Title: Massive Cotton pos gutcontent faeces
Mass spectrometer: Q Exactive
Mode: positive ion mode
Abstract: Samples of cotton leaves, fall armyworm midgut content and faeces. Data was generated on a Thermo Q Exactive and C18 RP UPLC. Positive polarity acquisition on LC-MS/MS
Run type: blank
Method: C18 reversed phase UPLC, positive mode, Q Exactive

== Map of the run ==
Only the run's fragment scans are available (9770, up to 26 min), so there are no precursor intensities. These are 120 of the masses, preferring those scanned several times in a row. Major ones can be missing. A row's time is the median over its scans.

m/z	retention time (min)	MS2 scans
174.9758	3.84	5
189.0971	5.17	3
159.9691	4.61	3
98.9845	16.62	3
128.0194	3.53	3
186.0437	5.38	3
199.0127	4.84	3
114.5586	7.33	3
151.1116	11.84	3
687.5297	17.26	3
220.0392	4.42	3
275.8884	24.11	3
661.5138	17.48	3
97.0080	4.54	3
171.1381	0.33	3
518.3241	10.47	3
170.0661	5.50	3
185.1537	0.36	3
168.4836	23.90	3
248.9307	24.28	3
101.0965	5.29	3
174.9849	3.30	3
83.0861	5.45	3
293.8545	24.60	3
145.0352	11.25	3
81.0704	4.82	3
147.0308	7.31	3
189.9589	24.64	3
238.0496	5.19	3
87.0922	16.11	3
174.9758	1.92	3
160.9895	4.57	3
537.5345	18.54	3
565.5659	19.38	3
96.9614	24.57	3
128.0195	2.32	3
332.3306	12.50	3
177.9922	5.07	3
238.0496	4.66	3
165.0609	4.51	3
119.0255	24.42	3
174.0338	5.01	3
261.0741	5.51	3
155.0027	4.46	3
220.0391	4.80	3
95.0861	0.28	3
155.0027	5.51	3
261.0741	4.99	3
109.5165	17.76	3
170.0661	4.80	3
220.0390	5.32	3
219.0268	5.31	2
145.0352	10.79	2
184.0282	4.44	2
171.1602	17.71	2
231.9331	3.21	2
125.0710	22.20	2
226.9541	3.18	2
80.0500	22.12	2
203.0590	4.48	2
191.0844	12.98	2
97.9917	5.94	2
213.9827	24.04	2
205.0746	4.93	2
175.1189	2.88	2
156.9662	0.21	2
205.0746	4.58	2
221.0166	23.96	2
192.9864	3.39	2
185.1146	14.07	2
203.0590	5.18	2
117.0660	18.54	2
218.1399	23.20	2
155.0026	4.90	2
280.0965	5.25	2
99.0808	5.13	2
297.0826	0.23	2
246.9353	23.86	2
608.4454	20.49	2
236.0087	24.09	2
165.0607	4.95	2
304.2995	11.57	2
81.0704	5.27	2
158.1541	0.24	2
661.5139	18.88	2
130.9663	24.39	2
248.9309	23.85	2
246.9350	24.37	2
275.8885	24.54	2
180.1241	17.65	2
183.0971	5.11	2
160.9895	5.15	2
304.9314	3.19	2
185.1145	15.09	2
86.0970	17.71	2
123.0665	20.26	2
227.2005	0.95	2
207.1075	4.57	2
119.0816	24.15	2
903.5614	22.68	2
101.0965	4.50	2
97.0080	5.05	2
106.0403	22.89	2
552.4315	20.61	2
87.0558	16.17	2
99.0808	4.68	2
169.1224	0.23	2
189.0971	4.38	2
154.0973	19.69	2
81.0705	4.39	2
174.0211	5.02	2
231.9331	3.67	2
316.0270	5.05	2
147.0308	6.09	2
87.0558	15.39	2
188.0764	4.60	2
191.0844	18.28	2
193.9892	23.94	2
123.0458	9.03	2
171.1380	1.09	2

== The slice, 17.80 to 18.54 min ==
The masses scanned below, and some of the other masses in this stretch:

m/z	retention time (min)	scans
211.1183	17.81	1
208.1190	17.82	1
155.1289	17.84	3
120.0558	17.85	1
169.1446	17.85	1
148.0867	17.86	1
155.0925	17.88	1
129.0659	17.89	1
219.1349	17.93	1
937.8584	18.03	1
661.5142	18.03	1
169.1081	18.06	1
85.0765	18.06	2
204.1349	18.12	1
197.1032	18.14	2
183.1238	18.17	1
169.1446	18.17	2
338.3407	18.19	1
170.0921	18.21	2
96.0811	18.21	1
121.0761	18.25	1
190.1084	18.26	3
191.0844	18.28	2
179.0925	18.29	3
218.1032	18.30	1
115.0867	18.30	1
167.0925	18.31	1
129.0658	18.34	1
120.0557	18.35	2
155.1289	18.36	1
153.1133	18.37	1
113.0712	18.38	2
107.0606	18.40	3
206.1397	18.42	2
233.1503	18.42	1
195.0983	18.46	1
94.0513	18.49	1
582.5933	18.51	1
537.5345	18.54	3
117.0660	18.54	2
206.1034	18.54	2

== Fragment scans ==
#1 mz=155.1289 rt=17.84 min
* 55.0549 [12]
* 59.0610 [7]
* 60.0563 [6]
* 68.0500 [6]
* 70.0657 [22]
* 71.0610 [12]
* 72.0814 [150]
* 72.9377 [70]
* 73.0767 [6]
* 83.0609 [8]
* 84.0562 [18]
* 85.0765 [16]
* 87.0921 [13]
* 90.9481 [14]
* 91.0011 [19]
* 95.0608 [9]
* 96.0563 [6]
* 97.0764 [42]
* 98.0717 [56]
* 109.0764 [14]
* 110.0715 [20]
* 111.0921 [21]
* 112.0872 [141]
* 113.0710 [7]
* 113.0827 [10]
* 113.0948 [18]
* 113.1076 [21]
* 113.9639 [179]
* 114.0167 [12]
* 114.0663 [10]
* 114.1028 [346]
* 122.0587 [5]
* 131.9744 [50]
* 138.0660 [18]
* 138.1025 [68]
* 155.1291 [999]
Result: Ion formula C7H15N4+; adduct and structure open. Confidence 0.99.
Peaks:
  155.1291 C7H15N4+ precursor
  138.1025 C7H12N3+ loss of NH3
  114.1028 C5H12N3+ loss of C2H3N
  113.1076 C6H13N2+ loss of CH2N2
  112.0872 C5H10N3+ loss of C2H5N
  111.0921 C6H11N2+ loss of CH4N2
  110.0715 C5H8N3+ loss of C2H7N
  109.0764 C6H9N2+ loss of CH6N2
  98.0717 C4H8N3+ loss of C3H7N
  97.0764 C5H9N2+ loss of C2H6N2
  85.0765 C4H9N2+ loss of C3H6N2
  84.0562 C3H6N3+ loss of C4H9N
  72.0814 C4H10N+ loss of C3H5N3
  70.0657 C4H8N+ loss of C3H7N3

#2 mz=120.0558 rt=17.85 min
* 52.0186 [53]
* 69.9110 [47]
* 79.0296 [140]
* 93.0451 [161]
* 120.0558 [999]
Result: Ion formula C6H6N3+; adduct and structure open. Confidence 1.00.
Peaks:
  120.0558 C6H6N3+ precursor
  93.0451 C5H5N2+ loss of HCN
  79.0296 C4H3N2+ loss of C2H3N
  52.0186 C3H2N+ loss of C3H4N2

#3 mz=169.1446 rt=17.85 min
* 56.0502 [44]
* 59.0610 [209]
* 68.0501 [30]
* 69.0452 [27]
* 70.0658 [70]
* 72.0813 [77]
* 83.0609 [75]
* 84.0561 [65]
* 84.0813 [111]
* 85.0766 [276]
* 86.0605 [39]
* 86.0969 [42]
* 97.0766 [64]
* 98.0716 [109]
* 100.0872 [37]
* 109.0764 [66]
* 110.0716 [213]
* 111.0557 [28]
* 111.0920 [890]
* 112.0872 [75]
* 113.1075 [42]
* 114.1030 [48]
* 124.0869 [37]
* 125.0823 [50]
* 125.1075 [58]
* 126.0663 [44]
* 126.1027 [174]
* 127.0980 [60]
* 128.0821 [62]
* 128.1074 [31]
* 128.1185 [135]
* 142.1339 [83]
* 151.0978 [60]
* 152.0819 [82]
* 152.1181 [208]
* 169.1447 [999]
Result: Ion formula C8H17N4+; adduct and structure open. Confidence 0.99.
Peaks:
  169.1447 C8H17N4+ precursor
  152.1181 C8H14N3+ loss of NH3
  142.1339 C7H16N3+ loss of HCN
  128.1185 C6H14N3+ loss of C2H3N
  127.0980 C5H11N4+ loss of C3H6
  126.1027 C6H12N3+ loss of C2H5N
  125.1075 C7H13N2+ loss of CH4N2
  125.0823 C5H9N4+ loss of C3H8
  124.0869 C6H10N3+ loss of C2H7N
  114.1030 C5H12N3+ loss of C3H5N
  113.1075 C6H13N2+ loss of C2H4N2
  112.0872 C5H10N3+ loss of C3H7N
  111.0920 C6H11N2+ loss of C2H6N2
  110.0716 C5H8N3+ loss of C3H9N
  109.0764 C6H9N2+ loss of C2H8N2
  100.0872 C4H10N3+ loss of C4H7N
  98.0716 C4H8N3+ loss of C4H9N
  97.0766 C5H9N2+ loss of C3H8N2
  86.0969 C5H12N+ loss of C3H5N3
  85.0766 C4H9N2+ loss of C4H8N2
  84.0813 C5H10N+ loss of C3H7N3
  84.0561 C3H6N3+ loss of C5H11N
  83.0609 C4H7N2+ loss of C4H10N2
  72.0813 C4H10N+ loss of C4H7N3
  70.0658 C4H8N+ loss of C4H9N3
  59.0610 C2H7N2+
  56.0502 C3H6N+

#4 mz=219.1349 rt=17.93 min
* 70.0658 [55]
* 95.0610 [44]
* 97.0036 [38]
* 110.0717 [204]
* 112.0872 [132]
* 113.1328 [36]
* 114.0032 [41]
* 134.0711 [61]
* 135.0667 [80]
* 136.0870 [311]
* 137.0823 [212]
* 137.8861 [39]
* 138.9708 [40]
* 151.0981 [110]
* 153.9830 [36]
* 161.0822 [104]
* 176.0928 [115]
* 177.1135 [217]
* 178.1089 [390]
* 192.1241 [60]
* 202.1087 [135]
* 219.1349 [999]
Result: Ion formula C10H15N6+; adduct and structure open. Confidence 0.97.
Peaks:
  219.1349 C10H15N6+ precursor
  202.1087 C10H12N5+ loss of NH3
  192.1241 C9H14N5+ loss of HCN
  178.1089 C8H12N5+ loss of C2H3N
  176.0928 C8H10N5+ loss of C2H5N
  161.0822 C8H9N4+ loss of C2H6N2
  151.0981 C7H11N4+ loss of C3H4N2
  137.0823 C6H9N4+ loss of C4H6N2
  136.0870 C7H10N3+ loss of C3H5N3
  135.0667 C6H7N4+ loss of C4H8N2
  134.0711 C7H8N3+ loss of C3H7N3
  112.0872 C5H10N3+
  110.0717 C5H8N3+
  95.0610 C5H7N2+
  70.0658 C4H8N+

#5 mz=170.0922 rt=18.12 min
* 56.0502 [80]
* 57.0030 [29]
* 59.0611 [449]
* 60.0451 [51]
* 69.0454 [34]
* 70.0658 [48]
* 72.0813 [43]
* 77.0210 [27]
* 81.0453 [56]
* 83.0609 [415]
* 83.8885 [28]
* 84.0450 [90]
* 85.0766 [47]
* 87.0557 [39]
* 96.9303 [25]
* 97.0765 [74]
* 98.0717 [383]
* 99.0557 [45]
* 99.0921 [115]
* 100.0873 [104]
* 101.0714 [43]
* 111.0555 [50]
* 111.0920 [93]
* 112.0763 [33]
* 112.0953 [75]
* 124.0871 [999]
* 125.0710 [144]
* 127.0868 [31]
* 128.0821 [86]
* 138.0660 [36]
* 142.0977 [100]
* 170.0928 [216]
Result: Ion formula C7H12N3O2+; adduct and structure open. Confidence 1.00.
Peaks:
  170.0928 C7H12N3O2+ precursor
  142.0977 C6H12N3O+ loss of CO
  128.0821 C5H10N3O+ loss of C2H2O
  125.0710 C6H9N2O+ loss of CH3NO
  124.0871 C6H10N3+ loss of CH2O2
  111.0920 C6H11N2+ loss of CHNO2
  111.0555 C5H7N2O+ loss of C2H5NO
  101.0714 C4H9N2O+ loss of C3H3NO
  100.0873 C4H10N3+ loss of C3H2O2
  99.0921 C5H11N2+ loss of C2HNO2
  99.0557 C4H7N2O+ loss of C3H5NO
  98.0717 C4H8N3+ loss of C3H4O2
  97.0765 C5H9N2+ loss of C2H3NO2
  85.0766 C4H9N2+ loss of C3H3NO2
  84.0450 C4H6NO+ loss of C3H6N2O
  83.0609 C4H7N2+ loss of C3H5NO2
  81.0453 C4H5N2+ loss of C3H7NO2
  72.0813 C4H10N+ loss of C3H2N2O2
  70.0658 C4H8N+
  60.0451 C2H6NO+
  59.0611 C2H7N2+
  56.0502 C3H6N+

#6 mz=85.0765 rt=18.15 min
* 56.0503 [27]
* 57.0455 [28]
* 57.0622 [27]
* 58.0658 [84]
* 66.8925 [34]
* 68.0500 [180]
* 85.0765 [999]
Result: Ion formula C4H9N2+; adduct and structure open. Confidence 1.00.
Peaks:
  85.0765 C4H9N2+ precursor
  68.0500 C4H6N+ loss of NH3
  58.0658 C3H8N+ loss of HCN
  57.0455 C2H5N2+ loss of C2H4
  56.0503 C3H6N+ loss of CH3N
Ranked candidates for C4H8N2 [M+H]+:
  4-aminobutanenitrile, N#CCCCN 6%
  2-methylpropane-1,3-diimine, CC(C=N)C=N 4%
  not listed 90%

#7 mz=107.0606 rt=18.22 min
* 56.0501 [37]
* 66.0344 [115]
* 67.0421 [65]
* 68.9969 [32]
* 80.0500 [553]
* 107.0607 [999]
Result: Ion formula C6H7N2+; adduct and structure open. Confidence 0.96.
Peaks:
  107.0607 C6H7N2+ precursor
  80.0500 C5H6N+ loss of HCN
  66.0344 C4H4N+ loss of C2H3N

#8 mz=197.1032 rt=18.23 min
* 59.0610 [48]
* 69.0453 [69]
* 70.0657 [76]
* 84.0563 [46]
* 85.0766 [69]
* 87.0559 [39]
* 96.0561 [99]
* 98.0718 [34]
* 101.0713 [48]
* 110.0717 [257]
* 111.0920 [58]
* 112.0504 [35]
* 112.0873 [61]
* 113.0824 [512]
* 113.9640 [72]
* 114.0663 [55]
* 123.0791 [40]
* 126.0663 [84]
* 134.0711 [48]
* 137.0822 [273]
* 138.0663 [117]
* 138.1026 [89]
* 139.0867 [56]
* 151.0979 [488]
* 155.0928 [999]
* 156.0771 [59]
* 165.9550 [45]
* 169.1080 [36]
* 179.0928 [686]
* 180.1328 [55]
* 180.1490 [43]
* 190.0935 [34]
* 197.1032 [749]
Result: Likely formula C8H12N4O2 ([M+H]+, ion C8H13N4O2+). Confidence 0.87.
Peaks:
  197.1032 C8H13N4O2+ precursor
  179.0928 C8H11N4O+ loss of H2O
  156.0771 C6H10N3O2+ loss of C2H3N
  155.0928 C6H11N4O+ loss of C2H2O
  151.0979 C7H11N4+ loss of CH2O2
  138.1026 C7H12N3+ loss of CHNO2
  138.0663 C6H8N3O+ loss of C2H5NO
  137.0822 C6H9N4+ loss of C2H4O2
  134.0711 C7H8N3+ loss of CH5NO2
  126.0663 C5H8N3O+ loss of C3H5NO
  114.0663 C4H8N3O+ loss of C4H5NO
  113.0824 C4H9N4+ loss of C4H4O2
  112.0873 C5H10N3+ loss of C3H3NO2
  111.0920 C6H11N2+ loss of C2H2N2O2
  110.0717 C5H8N3+ loss of C3H5NO2
  101.0713 C4H9N2O+ loss of C4H4N2O
  96.0561 C4H6N3+
  85.0766 C4H9N2+
  84.0563 C3H6N3+
  70.0657 C4H8N+
  69.0453 C3H5N2+
  59.0610 C2H7N2+

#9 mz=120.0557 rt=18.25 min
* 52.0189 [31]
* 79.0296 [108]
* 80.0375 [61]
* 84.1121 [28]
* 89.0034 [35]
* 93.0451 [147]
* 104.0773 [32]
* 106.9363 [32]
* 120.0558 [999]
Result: Ion formula C6H6N3+; adduct and structure open. Confidence 1.00.
Peaks:
  120.0558 C6H6N3+ precursor
  93.0451 C5H5N2+ loss of HCN
  80.0375 C4H4N2+•
  79.0296 C4H3N2+ loss of C2H3N
  52.0189 C3H2N+ loss of C3H4N2

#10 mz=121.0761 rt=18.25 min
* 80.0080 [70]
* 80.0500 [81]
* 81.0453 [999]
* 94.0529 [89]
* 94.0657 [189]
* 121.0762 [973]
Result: Ion formula C7H9N2+; adduct and structure open. Confidence 0.99.
Peaks:
  121.0762 C7H9N2+ precursor
  94.0657 C6H8N+ loss of HCN
  81.0453 C4H5N2+ loss of C3H4
  80.0500 C5H6N+ loss of C2H3N

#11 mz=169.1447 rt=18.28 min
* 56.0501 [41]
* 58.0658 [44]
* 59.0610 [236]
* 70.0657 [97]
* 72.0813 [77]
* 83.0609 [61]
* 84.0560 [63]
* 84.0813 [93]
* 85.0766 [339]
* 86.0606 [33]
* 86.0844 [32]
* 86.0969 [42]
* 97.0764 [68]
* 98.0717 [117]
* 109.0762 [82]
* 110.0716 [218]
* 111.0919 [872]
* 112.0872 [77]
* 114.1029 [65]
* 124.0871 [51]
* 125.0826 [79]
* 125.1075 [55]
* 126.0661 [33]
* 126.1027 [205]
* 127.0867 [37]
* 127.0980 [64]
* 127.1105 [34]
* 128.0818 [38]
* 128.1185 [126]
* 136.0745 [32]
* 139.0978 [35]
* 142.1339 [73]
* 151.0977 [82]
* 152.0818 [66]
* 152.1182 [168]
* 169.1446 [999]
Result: Ion formula C8H17N4+; adduct and structure open. Confidence 0.99.
Peaks:
  169.1446 C8H17N4+ precursor
  152.1182 C8H14N3+ loss of NH3
  142.1339 C7H16N3+ loss of HCN
  139.0978 C6H11N4+ loss of C2H6
  128.1185 C6H14N3+ loss of C2H3N
  127.0980 C5H11N4+ loss of C3H6
  126.1027 C6H12N3+ loss of C2H5N
  125.1075 C7H13N2+ loss of CH4N2
  125.0826 C5H9N4+ loss of C3H8
  124.0871 C6H10N3+ loss of C2H7N
  114.1029 C5H12N3+ loss of C3H5N
  112.0872 C5H10N3+ loss of C3H7N
  111.0919 C6H11N2+ loss of C2H6N2
  110.0716 C5H8N3+ loss of C3H9N
  109.0762 C6H9N2+ loss of C2H8N2
  98.0717 C4H8N3+ loss of C4H9N
  97.0764 C5H9N2+ loss of C3H8N2
  86.0969 C5H12N+ loss of C3H5N3
  85.0766 C4H9N2+ loss of C4H8N2
  84.0813 C5H10N+ loss of C3H7N3
  84.0560 C3H6N3+ loss of C5H11N
  83.0609 C4H7N2+ loss of C4H10N2
  72.0813 C4H10N+ loss of C4H7N3
  70.0657 C4H8N+ loss of C4H9N3
  59.0610 C2H7N2+
  58.0658 C3H8N+
  56.0501 C3H6N+

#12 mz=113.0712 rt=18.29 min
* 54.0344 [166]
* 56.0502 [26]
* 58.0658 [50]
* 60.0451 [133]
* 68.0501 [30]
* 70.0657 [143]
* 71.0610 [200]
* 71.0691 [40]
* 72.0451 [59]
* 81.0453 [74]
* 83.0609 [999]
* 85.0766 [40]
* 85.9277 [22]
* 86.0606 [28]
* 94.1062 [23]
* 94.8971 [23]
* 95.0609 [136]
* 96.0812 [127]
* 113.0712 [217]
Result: Likely formula C5H8N2O ([M+H]+, ion C5H9N2O+). Confidence 0.75.
Peaks:
  113.0712 C5H9N2O+ precursor
  95.0609 C5H7N2+ loss of H2O
  85.0766 C4H9N2+ loss of CO
  83.0609 C4H7N2+ loss of CH2O
  81.0453 C4H5N2+ loss of CH4O
  72.0451 C3H6NO+ loss of C2H3N
  71.0610 C3H7N2+ loss of C2H2O
  70.0657 C4H8N+ loss of HNCO
  60.0451 C2H6NO+ loss of C3H3N
  58.0658 C3H8N+ loss of C2HNO
  54.0344 C3H4N+ loss of C2H5NO

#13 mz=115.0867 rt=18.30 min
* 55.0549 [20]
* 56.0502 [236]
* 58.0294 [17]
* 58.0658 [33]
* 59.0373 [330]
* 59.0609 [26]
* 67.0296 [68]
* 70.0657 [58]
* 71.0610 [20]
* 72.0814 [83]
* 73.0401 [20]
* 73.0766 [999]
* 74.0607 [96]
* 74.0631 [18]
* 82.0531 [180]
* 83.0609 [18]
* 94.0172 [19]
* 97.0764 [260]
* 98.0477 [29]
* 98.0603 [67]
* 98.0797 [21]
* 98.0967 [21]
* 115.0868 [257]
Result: Likely formula C5H10N2O ([M+H]+, ion C5H11N2O+). Confidence 0.91.
Peaks:
  115.0868 C5H11N2O+ precursor
  98.0603 C5H8NO+ loss of NH3
  97.0764 C5H9N2+ loss of H2O
  74.0607 C3H8NO+ loss of C2H3N
  73.0766 C3H9N2+ loss of C2H2O
  72.0814 C4H10N+ loss of HNCO
  70.0657 C4H8N+ loss of CH3NO
  67.0296 C3H3N2+
  56.0502 C3H6N+ loss of C2H5NO

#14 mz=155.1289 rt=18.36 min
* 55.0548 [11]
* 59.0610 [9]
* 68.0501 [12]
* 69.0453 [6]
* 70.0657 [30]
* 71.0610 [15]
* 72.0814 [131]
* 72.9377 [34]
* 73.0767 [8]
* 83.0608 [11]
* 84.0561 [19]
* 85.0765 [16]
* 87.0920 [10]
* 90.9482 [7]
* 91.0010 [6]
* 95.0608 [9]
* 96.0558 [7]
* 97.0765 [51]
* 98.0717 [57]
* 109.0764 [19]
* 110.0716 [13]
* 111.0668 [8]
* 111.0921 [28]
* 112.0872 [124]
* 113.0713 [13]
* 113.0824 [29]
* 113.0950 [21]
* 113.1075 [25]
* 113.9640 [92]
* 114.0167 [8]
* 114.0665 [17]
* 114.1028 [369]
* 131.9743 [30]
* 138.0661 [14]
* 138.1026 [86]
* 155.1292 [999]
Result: Ion formula C7H15N4+; adduct and structure open. Confidence 1.00.
Peaks:
  155.1292 C7H15N4+ precursor
  138.1026 C7H12N3+ loss of NH3
  114.1028 C5H12N3+ loss of C2H3N
  113.1075 C6H13N2+ loss of CH2N2
  113.0824 C4H9N4+ loss of C3H6
  112.0872 C5H10N3+ loss of C2H5N
  111.0921 C6H11N2+ loss of CH4N2
  109.0764 C6H9N2+ loss of CH6N2
  98.0717 C4H8N3+ loss of C3H7N
  97.0765 C5H9N2+ loss of C2H6N2
  85.0765 C4H9N2+ loss of C3H6N2
  84.0561 C3H6N3+ loss of C4H9N
  72.0814 C4H10N+ loss of C3H5N3
  71.0610 C3H7N2+ loss of C4H8N2
  70.0657 C4H8N+ loss of C3H7N3

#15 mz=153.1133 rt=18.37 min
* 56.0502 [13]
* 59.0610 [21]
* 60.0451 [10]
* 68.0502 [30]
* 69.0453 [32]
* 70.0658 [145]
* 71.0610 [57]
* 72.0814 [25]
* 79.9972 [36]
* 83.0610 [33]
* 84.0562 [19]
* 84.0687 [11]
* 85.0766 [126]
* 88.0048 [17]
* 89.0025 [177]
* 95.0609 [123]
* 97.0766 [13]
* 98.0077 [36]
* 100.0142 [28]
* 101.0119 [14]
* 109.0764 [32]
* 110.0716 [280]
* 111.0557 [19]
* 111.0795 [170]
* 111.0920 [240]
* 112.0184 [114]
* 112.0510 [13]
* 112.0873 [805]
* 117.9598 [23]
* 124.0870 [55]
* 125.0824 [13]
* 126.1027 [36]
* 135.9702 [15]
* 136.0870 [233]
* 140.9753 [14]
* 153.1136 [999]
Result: Ion formula C7H13N4+; adduct and structure open. Confidence 1.00.
Peaks:
  153.1136 C7H13N4+ precursor
  136.0870 C7H10N3+ loss of NH3
  126.1027 C6H12N3+ loss of HCN
  124.0870 C6H10N3+ loss of CH3N
  112.0873 C5H10N3+ loss of C2H3N
  111.0920 C6H11N2+ loss of CH2N2
  110.0716 C5H8N3+ loss of C2H5N
  95.0609 C5H7N2+ loss of C2H6N2
  85.0766 C4H9N2+ loss of C3H4N2
  83.0610 C4H7N2+ loss of C3H6N2
  71.0610 C3H7N2+ loss of C4H6N2
  70.0658 C4H8N+ loss of C3H5N3
  69.0453 C3H5N2+ loss of C4H8N2

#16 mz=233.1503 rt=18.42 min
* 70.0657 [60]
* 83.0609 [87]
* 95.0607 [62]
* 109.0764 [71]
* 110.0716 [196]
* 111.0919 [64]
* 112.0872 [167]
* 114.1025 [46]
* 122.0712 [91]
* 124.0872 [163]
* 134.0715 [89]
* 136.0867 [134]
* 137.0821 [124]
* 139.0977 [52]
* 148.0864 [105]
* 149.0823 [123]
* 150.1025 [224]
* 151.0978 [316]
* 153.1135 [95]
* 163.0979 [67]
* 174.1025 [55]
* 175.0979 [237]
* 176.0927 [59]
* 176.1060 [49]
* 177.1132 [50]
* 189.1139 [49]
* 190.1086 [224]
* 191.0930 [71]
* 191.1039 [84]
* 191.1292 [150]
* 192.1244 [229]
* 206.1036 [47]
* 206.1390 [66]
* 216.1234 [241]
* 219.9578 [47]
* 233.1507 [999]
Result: Ion formula C11H17N6+; adduct and structure open. Another ion of the same compound would help confirm this. Confidence 0.96.
Peaks:
  233.1507 C11H17N6+ precursor
  192.1244 C9H14N5+ loss of C2H3N
  191.1292 C10H15N4+ loss of CH2N2
  191.1039 C8H11N6+ loss of C3H6
  190.1086 C9H12N5+ loss of C2H5N
  189.1139 C10H13N4+ loss of CH4N2
  176.1060 C9H12N4+•
  176.0927 C8H10N5+ loss of C3H7N
  175.0979 C9H11N4+ loss of C2H6N2
  174.1025 C10H12N3+ loss of CH5N3
  163.0979 C8H11N4+ loss of C3H6N2
  153.1135 C7H13N4+ loss of C4H4N2
  151.0978 C7H11N4+ loss of C4H6N2
  150.1025 C8H12N3+ loss of C3H5N3
  149.0823 C7H9N4+ loss of C4H8N2
  139.0977 C6H11N4+ loss of C5H6N2
  137.0821 C6H9N4+ loss of C5H8N2
  136.0867 C7H10N3+ loss of C4H7N3
  134.0715 C7H8N3+ loss of C4H9N3
  124.0872 C6H10N3+
  122.0712 C6H8N3+
  114.1025 C5H12N3+
  112.0872 C5H10N3+
  111.0919 C6H11N2+
  110.0716 C5H8N3+
  109.0764 C6H9N2+
  95.0607 C5H7N2+
  83.0609 C4H7N2+
  70.0657 C4H8N+

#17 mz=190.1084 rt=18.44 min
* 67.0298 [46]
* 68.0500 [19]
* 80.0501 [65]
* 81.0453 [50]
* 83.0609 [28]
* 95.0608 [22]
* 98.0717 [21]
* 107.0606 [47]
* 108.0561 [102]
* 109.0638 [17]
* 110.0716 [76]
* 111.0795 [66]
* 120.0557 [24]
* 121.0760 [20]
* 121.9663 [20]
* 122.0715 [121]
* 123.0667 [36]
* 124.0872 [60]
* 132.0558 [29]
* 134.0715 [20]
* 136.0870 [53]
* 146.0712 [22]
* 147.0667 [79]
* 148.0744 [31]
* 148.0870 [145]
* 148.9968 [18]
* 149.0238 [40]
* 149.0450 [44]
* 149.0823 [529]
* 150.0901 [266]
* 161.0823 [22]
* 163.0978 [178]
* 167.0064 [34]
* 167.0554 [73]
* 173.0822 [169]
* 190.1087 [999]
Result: Ion formula C9H12N5+; adduct and structure open. Confidence 0.99.
Peaks:
  190.1087 C9H12N5+ precursor
  173.0822 C9H9N4+ loss of NH3
  163.0978 C8H11N4+ loss of HCN
  161.0823 C8H9N4+ loss of CH3N
  150.0901 C7H10N4+•
  149.0823 C7H9N4+ loss of C2H3N
  148.0870 C8H10N3+ loss of CH2N2
  147.0667 C7H7N4+ loss of C2H5N
  146.0712 C8H8N3+ loss of CH4N2
  136.0870 C7H10N3+ loss of C2H2N2
  132.0558 C7H6N3+ loss of C2H6N2
  124.0872 C6H10N3+ loss of C3H2N2
  123.0667 C5H7N4+ loss of C4H5N
  122.0715 C6H8N3+ loss of C3H4N2
  120.0557 C6H6N3+ loss of C3H6N2
  110.0716 C5H8N3+ loss of C4H4N2
  108.0561 C5H6N3+ loss of C4H6N2
  107.0606 C6H7N2+ loss of C3H5N3
  95.0608 C5H7N2+ loss of C4H5N3
  83.0609 C4H7N2+
  81.0453 C4H5N2+
  80.0501 C5H6N+
  67.0298 C3H3N2+

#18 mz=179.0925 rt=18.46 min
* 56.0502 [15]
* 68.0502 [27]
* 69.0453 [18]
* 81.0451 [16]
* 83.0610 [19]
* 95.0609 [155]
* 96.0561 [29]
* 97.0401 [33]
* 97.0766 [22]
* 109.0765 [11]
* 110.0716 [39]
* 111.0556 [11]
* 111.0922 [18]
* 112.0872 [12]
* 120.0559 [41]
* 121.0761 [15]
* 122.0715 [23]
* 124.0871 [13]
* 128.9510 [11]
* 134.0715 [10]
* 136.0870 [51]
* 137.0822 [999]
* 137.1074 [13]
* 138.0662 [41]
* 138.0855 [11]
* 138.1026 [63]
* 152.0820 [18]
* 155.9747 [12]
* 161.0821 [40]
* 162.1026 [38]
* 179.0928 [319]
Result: Ion formula C8H11N4O+; adduct and structure open. Confidence 1.00.
Peaks:
  179.0928 C8H11N4O+ precursor
  138.0662 C6H8N3O+ loss of C2H3N
  137.0822 C6H9N4+ loss of C2H2O
  136.0870 C7H10N3+ loss of HNCO
  120.0559 C6H6N3+ loss of C2H5NO
  95.0609 C5H7N2+ loss of C3H4N2O

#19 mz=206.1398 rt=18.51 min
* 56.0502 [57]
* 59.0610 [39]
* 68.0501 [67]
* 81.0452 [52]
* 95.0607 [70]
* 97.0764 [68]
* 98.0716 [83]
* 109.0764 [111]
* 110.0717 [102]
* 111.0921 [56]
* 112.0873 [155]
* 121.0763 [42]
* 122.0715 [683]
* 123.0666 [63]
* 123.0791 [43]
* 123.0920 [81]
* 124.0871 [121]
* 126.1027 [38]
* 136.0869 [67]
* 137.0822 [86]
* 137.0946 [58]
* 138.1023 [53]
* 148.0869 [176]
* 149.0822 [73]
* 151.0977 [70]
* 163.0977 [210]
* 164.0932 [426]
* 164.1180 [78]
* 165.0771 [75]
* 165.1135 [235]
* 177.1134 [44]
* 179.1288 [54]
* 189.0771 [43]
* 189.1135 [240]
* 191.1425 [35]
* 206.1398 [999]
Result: Ion formula C10H16N5+; adduct and structure open. Confidence 0.97.
Peaks:
  206.1398 C10H16N5+ precursor
  189.1135 C10H13N4+ loss of NH3
  179.1288 C9H15N4+ loss of HCN
  165.1135 C8H13N4+ loss of C2H3N
  164.1180 C9H14N3+ loss of CH2N2
  164.0932 C7H10N5+ loss of C3H6
  163.0977 C8H11N4+ loss of C2H5N
  151.0977 C7H11N4+ loss of C3H5N
  149.0822 C7H9N4+ loss of C3H7N
  148.0869 C8H10N3+ loss of C2H6N2
  138.1023 C7H12N3+ loss of C3H4N2
  137.0822 C6H9N4+ loss of C4H7N
  136.0869 C7H10N3+ loss of C3H6N2
  126.1027 C6H12N3+ loss of C4H4N2
  124.0871 C6H10N3+ loss of C4H6N2
  123.0920 C7H11N2+ loss of C3H5N3
  123.0666 C5H7N4+ loss of C5H9N
  122.0715 C6H8N3+ loss of C4H8N2
  121.0763 C7H9N2+ loss of C3H7N3
  112.0873 C5H10N3+ loss of C5H6N2
  111.0921 C6H11N2+ loss of C4H5N3
  110.0717 C5H8N3+ loss of C5H8N2
  109.0764 C6H9N2+ loss of C4H7N3
  98.0716 C4H8N3+
  97.0764 C5H9N2+
  95.0607 C5H7N2+
  81.0452 C4H5N2+
  68.0501 C4H6N+
  59.0610 C2H7N2+
  56.0502 C3H6N+

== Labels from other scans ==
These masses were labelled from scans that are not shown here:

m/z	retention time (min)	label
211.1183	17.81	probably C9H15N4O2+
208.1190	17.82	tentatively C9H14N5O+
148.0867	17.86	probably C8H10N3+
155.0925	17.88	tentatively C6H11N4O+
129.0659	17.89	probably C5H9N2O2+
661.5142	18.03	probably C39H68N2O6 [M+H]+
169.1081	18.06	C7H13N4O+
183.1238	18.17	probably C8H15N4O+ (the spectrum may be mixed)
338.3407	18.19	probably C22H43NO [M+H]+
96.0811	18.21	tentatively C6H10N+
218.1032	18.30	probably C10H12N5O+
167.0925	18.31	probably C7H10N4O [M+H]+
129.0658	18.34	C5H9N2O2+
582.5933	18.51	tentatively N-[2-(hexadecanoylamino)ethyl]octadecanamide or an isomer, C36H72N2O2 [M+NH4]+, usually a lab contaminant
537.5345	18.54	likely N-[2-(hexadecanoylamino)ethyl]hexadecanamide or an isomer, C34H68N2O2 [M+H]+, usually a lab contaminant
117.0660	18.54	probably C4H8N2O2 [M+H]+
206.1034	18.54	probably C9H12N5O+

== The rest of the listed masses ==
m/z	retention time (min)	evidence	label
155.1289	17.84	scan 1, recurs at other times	C7H15N4+ (perhaps background, or a peak's tail)
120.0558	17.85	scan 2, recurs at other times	C6H6N3+ (perhaps background, or a peak's tail)
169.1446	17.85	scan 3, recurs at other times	C8H17N4+ (perhaps background, or a peak's tail)
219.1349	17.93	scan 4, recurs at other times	C10H15N6+ (perhaps background, or a peak's tail)
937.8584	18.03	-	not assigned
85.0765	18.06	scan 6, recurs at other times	C4H9N2+ (perhaps background, or a peak's tail)
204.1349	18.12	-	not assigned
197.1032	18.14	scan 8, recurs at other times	probably C8H12N4O2 [M+H]+ (perhaps background, or a peak's tail)
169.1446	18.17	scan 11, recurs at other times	C8H17N4+ (perhaps background, or a peak's tail)
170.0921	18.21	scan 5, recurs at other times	C7H12N3O2+ (perhaps background, or a peak's tail)
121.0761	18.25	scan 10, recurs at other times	C7H9N2+ (perhaps background, or a peak's tail)
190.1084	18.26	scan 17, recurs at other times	C9H12N5+ (perhaps background, or a peak's tail)
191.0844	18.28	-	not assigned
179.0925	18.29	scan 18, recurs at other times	C8H11N4O+ (perhaps background, or a peak's tail)
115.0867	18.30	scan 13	probably C5H10N2O [M+H]+
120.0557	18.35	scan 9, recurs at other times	C6H6N3+ (perhaps background, or a peak's tail)
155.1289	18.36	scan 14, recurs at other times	C7H15N4+ (perhaps background, or a peak's tail)
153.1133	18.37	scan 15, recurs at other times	C7H13N4+ (perhaps background, or a peak's tail)
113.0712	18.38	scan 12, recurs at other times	probably C5H8N2O [M+H]+ (perhaps background, or a peak's tail)
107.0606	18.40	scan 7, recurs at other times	C6H7N2+ (perhaps background, or a peak's tail)
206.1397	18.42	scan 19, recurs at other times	C10H16N5+ (perhaps background, or a peak's tail)
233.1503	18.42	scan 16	probably C11H17N6+
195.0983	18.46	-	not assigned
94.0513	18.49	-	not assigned